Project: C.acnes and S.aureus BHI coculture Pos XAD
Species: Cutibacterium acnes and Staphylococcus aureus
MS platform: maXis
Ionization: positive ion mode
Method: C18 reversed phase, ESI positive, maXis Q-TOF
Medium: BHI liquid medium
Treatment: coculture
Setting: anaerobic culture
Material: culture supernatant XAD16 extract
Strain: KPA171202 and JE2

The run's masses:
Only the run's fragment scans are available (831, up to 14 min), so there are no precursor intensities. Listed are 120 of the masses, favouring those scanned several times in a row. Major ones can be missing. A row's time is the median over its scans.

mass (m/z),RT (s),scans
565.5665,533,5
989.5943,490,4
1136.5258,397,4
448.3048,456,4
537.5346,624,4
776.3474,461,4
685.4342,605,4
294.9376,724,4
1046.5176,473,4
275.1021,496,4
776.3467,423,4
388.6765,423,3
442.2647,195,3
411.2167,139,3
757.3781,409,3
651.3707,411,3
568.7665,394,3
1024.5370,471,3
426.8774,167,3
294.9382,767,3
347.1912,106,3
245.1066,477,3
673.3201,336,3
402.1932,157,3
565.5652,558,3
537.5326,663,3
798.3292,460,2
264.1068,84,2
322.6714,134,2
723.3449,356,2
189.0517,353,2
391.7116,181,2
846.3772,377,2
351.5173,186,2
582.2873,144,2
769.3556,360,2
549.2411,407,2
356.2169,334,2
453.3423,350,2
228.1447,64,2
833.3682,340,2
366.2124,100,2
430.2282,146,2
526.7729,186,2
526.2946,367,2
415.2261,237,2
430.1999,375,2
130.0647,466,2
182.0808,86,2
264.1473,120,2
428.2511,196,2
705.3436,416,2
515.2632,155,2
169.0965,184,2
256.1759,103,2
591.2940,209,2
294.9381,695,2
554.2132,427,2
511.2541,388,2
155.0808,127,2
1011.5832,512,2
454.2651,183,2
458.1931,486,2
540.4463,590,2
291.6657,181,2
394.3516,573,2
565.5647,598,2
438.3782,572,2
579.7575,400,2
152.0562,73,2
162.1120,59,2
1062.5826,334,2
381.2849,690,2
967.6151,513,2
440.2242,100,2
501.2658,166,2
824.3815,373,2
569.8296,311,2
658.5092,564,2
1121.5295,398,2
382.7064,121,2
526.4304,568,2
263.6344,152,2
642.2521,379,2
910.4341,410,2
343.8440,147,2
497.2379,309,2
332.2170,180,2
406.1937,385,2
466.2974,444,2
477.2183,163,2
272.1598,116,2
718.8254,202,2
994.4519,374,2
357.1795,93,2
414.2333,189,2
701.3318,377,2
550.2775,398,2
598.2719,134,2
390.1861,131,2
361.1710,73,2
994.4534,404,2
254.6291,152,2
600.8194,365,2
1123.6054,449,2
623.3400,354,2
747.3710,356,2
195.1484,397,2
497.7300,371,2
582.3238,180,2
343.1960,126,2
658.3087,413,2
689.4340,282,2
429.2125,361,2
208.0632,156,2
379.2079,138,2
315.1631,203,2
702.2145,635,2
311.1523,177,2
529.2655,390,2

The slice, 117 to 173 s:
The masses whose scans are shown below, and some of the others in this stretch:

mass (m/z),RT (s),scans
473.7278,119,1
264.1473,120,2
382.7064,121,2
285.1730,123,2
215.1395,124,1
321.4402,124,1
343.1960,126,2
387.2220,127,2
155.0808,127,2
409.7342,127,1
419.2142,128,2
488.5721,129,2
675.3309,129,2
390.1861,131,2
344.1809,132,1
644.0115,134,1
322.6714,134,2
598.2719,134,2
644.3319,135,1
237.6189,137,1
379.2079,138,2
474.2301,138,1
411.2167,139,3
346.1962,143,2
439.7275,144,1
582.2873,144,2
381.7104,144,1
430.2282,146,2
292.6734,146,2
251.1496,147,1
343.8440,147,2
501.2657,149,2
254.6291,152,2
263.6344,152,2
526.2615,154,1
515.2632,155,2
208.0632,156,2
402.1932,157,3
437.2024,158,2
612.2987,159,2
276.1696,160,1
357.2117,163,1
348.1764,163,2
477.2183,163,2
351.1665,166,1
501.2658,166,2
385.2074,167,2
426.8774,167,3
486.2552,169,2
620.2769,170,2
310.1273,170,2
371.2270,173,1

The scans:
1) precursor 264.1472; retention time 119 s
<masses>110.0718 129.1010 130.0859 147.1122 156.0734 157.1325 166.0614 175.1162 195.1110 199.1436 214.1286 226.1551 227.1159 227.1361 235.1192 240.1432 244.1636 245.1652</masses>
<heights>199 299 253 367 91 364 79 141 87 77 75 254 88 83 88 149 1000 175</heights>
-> Small ions: 147.1122 C6H15N2O2+, 130.0859 C6H12NO2+.

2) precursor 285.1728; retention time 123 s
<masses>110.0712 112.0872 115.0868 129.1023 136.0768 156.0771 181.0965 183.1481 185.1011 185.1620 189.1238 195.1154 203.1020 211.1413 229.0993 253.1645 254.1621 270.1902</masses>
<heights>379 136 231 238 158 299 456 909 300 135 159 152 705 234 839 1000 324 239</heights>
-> Small ions: 129.1023 C6H13N2O+, 115.0868 C5H11N2O+.

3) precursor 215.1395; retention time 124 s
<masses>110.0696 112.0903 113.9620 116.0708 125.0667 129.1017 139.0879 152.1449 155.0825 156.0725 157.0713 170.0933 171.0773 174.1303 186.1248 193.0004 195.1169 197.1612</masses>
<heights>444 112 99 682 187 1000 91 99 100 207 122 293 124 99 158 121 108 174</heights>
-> Ion formula probably C10H19N2O3+. May be an in-source fragment.
Assigned peaks: 129.1017 C6H13N2O+ (loss of C4H6O2); 116.0708 C5H10NO2+ (loss of C5H9NO)

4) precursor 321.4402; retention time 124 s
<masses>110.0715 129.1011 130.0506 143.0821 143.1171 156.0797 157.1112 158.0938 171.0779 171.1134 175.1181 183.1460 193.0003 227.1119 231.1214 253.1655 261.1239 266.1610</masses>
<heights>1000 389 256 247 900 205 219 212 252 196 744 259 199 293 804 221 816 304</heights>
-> No confident match or formula.

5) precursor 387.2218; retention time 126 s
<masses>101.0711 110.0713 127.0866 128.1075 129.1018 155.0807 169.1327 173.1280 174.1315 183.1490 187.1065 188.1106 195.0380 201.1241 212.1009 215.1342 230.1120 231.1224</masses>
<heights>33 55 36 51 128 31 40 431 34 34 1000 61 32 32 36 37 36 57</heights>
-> Ion formula probably C17H31N4O6+.
Assigned peaks: 231.1224 C11H19O5+; 187.1065 C8H15N2O3+; 173.1280 C8H17N2O2+; 129.1018 C6H13N2O+; 110.0713 C5H8N3+

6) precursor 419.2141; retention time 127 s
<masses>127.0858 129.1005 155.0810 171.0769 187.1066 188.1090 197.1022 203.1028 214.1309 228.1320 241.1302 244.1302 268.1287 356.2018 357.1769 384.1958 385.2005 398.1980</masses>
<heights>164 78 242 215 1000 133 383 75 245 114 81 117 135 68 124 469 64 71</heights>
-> Small ions: 155.0810 C7H11N2O2+.

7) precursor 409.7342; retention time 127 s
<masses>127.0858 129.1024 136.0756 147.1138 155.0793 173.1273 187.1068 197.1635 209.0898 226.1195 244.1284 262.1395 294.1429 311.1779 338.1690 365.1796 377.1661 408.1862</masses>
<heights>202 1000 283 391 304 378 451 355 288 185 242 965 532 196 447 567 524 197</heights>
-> Small ions: 136.0756 C8H10NO+, 129.1024 C6H13N2O+.

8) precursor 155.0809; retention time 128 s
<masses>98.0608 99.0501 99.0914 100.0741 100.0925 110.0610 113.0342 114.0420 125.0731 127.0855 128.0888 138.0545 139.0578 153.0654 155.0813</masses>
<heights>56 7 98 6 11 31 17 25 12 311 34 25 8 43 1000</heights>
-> [M+H]+ of C7H10N2O2; probably Cyclo-prolylglycine, O=C1NCC(=O)N2CCCC12 or a near isomer.
Assigned peaks: 155.0813 C7H11N2O2+ (precursor); 138.0545 C7H8NO2+ (loss of NH3); 127.0855 C6H11N2O+ (loss of CO); 113.0342 C4H5N2O2+ (loss of C3H6); 99.0914 C5H11N2+ (loss of C2O2)

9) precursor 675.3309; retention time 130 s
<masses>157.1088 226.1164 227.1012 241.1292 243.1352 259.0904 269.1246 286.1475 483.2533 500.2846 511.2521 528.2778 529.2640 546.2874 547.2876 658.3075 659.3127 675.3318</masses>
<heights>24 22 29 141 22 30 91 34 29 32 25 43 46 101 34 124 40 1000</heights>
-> C27H47N8O12+; most likely C27H46N8O12 as [M+H]+. No structure assigned. Class: Polypeptides.
Assigned peaks: 675.3318 C27H47N8O12+ (precursor); 547.2876 C26H39N6O7+; 286.1475 C10H24NO8+; 259.0904 C10H15N2O6+; 241.1292 C10H17N4O3+; 227.1012 C10H15N2O4+
Structure candidates for C27H46N8O12 [M+H]+, most likely first: CC(C)CC(NC(=O)C(CCC(=O)O)NC(=O)C(N)CCCN=C(N)N)C(=O)NC(CCC(=O)O)C(=O)NC(CCC(=O)O)C(=O)O (16%); CCC(C)C(NC(=O)C(CCC(=O)O)NC(=O)C(N)CCCNC(=N)N)C(=O)NC(CCC(=O)O)C(=O)NC(CCC(=O)O)C(=O)O (in silico) (5%); not listed (79%)

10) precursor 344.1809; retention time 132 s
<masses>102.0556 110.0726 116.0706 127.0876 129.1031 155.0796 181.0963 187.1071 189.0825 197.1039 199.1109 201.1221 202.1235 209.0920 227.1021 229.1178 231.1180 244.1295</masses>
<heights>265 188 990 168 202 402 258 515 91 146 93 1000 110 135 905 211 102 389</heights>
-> Ion formula probably C15H26N3O6+.
Assigned peaks: 229.1178 C10H17N2O4+; 227.1021 C10H15N2O4+; 209.0920 C10H13N2O3+; 201.1221 C9H17N2O3+; 199.1109 C14H15O+; 197.1039 C10H15NO3+•; 187.1071 C8H15N2O3+; 181.0963 C9H13N2O2+; 116.0706 C5H10NO2+

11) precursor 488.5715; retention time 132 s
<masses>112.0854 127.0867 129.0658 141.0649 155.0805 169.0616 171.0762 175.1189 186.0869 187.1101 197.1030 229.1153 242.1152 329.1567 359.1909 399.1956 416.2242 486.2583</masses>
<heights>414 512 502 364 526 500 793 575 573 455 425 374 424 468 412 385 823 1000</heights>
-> Small ions: 141.0649 C6H9N2O2+, 127.0867 C6H11N2O+.

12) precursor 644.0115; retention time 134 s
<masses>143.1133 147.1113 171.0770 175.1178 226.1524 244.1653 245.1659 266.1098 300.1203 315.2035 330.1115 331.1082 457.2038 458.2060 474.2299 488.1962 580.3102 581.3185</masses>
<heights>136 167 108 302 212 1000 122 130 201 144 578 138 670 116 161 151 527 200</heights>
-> Small ions: 147.1113 C6H15N2O2+.

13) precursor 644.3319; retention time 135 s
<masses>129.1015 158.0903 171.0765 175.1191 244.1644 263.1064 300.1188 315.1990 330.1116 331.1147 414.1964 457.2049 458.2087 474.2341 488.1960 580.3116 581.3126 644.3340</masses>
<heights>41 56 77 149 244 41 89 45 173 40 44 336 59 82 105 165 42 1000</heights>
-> Ion formula probably C26H46N9O10+. This scan alone may not settle the call.
Assigned peaks: 644.3340 C26H46N9O10+ (precursor); 488.1960 C19H30N5O10+; 414.1964 C17H28N5O7+; 315.1990 C9H27N6O6+; 263.1064 C18H15O2+; 244.1644 C11H22N3O3+; 175.1191 C6H15N4O2+; 171.0765 C7H11N2O3+; 129.1015 C6H13N2O+

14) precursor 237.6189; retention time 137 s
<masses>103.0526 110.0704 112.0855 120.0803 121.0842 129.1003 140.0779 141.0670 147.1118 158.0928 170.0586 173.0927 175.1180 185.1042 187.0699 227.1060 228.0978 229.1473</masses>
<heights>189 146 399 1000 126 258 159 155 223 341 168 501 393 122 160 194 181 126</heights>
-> Unassigned.

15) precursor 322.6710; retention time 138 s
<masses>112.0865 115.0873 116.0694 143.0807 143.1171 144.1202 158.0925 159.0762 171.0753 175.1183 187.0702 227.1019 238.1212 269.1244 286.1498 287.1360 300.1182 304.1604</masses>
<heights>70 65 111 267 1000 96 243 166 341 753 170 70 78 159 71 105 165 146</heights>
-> Small ions: 116.0694 C5H10NO2+.

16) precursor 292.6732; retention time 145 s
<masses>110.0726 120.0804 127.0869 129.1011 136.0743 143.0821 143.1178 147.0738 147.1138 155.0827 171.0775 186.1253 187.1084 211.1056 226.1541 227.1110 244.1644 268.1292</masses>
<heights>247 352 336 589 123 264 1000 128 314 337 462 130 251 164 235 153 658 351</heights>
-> Not annotated.

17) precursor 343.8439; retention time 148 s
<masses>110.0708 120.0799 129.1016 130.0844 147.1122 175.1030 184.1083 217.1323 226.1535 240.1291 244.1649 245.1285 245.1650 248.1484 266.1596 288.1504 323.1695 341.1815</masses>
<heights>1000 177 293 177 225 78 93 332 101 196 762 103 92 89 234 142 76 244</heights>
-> Small ions: 120.0799 C8H10N+.

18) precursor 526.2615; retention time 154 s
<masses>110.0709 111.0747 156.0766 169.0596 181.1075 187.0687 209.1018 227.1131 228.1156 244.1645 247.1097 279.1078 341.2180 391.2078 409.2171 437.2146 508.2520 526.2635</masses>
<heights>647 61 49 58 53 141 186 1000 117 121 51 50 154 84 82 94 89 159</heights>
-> Tentatively CC(C)CC(NC(=O)CNC(=O)C(N)CCC(=O)O)C(=O)NC(Cc1cnc[nH]1)C(=O)NC(C)C(=O)O or a related isomer (C22H35N7O8, [M+H]+).
Assigned peaks: 526.2635 C22H36N7O8+ (precursor); 508.2520 C22H34N7O7+ (loss of H2O); 409.2171 C18H29N6O5+; 341.2180 C16H29N4O4+; 244.1645 C11H22N3O3+; 227.1131 C9H15N4O3+; 187.0687 C5H9N5O3+•; 181.1075 C8H13N4O+; 169.0596 C7H9N2O3+; 156.0766 C6H10N3O2+; 110.0709 C5H8N3+
Structure candidates for C22H35N7O8 [M+H]+, most likely first: CC(C)CC(NC(=O)CNC(=O)C(N)CCC(=O)O)C(=O)NC(Cc1cnc[nH]1)C(=O)NC(C)C(=O)O (24%); CCC(C)C(NC(=O)CNC(=O)C(N)CCC(=O)O)C(=O)NC(Cc1cnc[nH]1)C(=O)NC(C)C(=O)O (in silico) (3%); not listed (73%)

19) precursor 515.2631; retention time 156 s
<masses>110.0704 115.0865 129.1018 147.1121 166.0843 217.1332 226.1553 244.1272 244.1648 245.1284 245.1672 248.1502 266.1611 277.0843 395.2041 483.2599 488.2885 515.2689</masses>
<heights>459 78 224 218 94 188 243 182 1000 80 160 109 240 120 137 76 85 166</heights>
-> Small ions: 147.1121 C6H15N2O2+, 129.1018 C6H13N2O+, 115.0865 C5H11N2O+, 110.0704 C5H8N3+.

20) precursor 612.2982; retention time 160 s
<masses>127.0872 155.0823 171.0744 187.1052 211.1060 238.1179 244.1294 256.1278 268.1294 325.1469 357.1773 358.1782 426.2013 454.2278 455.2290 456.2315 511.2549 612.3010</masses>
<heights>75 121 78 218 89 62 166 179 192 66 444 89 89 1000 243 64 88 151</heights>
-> Ion formula probably C26H42N7O10+.
Assigned peaks: 612.3010 C26H42N7O10+ (precursor); 454.2278 C20H32N5O7+; 426.2013 C23H28N3O5+; 256.1278 C11H18N3O4+; 238.1179 C11H16N3O3+; 211.1060 C10H15N2O3+

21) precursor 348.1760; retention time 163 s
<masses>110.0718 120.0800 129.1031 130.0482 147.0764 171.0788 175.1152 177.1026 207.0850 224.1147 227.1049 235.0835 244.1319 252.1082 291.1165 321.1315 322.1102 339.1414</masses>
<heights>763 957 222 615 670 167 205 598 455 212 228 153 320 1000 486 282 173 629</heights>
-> Small ions: 120.0800 C8H10N+.

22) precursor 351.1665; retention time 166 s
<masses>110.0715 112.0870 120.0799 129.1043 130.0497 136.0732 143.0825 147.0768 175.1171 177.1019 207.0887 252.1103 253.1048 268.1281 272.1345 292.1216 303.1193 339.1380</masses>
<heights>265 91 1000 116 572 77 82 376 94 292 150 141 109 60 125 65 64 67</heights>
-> Tentatively Gly-Phe-Gln, NCC(=O)NC(Cc1ccccc1)C(=O)NC(CCC(N)=O)C(=O)O or a related isomer (C16H22N4O5, [M+H]+). This scan alone may not settle the call.
Assigned peaks: 272.1345 C12H20N2O5+•; 268.1281 C12H18N3O4+ (loss of C4H5NO); 252.1103 C12H16N2O4+•; 207.0887 C11H13NO3+•; 177.1019 C10H13N2O+; 147.0768 C5H11N2O3+; 130.0497 C5H8NO3+; 120.0799 C8H10N+; 112.0870 C5H10N3+; 110.0715 C5H8N3+

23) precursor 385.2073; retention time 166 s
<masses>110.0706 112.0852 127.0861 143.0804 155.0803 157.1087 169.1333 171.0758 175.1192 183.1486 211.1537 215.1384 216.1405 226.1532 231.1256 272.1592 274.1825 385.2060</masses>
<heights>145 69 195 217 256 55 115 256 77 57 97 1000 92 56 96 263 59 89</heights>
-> Ion formula probably C17H29N4O6+.
Assigned peaks: 385.2060 C17H29N4O6+ (precursor); 272.1592 C12H22N3O4+; 226.1532 C11H20N3O2+; 215.1384 C10H19N2O3+; 211.1537 C10H19N4O+; 183.1486 C10H19N2O+; 171.0758 C7H11N2O3+; 169.1333 C9H17N2O+; 157.1087 C6H13N4O+; 155.0803 C7H11N2O2+; 143.0804 C6H11N2O2+; 127.0861 C6H11N2O+; 110.0706 C5H8N3+

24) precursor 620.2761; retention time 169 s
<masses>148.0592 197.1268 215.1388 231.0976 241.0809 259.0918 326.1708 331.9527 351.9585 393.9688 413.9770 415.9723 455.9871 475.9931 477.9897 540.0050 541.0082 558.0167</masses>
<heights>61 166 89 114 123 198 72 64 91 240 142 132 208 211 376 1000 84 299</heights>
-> C25H42N5O13+; most likely C25H41N5O13 as [M+H]+. No structure assigned. Some main peaks are unassigned, so the spectrum may be mixed.

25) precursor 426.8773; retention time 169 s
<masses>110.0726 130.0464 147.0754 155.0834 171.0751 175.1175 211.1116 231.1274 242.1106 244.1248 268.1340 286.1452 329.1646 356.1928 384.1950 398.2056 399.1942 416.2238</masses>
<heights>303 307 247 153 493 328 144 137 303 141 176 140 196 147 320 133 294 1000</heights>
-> Small ions: 171.0751 C7H11N2O3+, 147.0754 C5H11N2O3+.

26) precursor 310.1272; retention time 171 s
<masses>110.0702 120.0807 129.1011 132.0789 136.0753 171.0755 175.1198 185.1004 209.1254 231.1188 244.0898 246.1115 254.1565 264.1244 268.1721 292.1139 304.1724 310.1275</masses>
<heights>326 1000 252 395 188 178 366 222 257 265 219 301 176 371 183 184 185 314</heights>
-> Ion formula probably C15H20NO6+. This scan alone may not settle the call. Some main peaks are unassigned, so the spectrum may be mixed.

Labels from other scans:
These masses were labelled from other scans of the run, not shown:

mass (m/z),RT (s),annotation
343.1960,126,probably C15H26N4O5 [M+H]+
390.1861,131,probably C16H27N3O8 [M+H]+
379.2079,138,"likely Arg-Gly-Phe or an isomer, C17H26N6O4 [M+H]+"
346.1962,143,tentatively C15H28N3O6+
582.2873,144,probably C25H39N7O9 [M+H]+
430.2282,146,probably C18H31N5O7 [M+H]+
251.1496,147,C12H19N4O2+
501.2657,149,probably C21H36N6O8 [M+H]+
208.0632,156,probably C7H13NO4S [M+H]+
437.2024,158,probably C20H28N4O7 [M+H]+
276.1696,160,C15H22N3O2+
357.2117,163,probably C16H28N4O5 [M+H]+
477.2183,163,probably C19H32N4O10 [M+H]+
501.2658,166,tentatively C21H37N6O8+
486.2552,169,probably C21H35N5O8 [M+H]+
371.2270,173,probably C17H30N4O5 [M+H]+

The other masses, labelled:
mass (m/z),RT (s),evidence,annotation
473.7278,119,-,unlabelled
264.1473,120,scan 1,unlabelled
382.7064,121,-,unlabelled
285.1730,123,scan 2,unlabelled
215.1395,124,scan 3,tentatively C10H19N2O3+
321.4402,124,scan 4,unlabelled
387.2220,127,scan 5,tentatively C17H31N4O6+
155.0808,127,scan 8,"likely Cyclo-prolylglycine or an isomer, C7H10N2O2 [M+H]+"
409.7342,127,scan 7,unlabelled
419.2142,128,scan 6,unlabelled
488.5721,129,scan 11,unlabelled
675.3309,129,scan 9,probably C27H46N8O12 [M+H]+
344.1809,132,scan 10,tentatively C15H26N3O6+
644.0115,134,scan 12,unlabelled
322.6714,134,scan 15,unlabelled
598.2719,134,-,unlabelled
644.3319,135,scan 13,tentatively C26H46N9O10+
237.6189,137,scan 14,unlabelled
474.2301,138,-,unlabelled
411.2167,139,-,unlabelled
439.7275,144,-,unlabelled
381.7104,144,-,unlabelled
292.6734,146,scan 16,unlabelled
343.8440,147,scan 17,unlabelled
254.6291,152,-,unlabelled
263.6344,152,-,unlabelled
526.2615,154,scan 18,"tentatively CC(C)CC(NC(=O)CNC(=O)C(N)CCC(=O)O)C(=O)NC(Cc1cnc[nH]1)C(=O)NC(C)C(=O)O or an isomer, C22H35N7O8 [M+H]+"
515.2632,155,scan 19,unlabelled
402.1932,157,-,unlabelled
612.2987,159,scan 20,tentatively C26H42N7O10+
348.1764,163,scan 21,unlabelled
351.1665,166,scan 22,"tentatively Gly-Phe-Gln or an isomer, C16H22N4O5 [M+H]+"
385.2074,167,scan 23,tentatively C17H29N4O6+
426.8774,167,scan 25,unlabelled
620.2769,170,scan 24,probably C25H41N5O13 [M+H]+ (the spectrum may be mixed)
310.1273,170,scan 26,tentatively C15H20NO6+ (the spectrum may be mixed)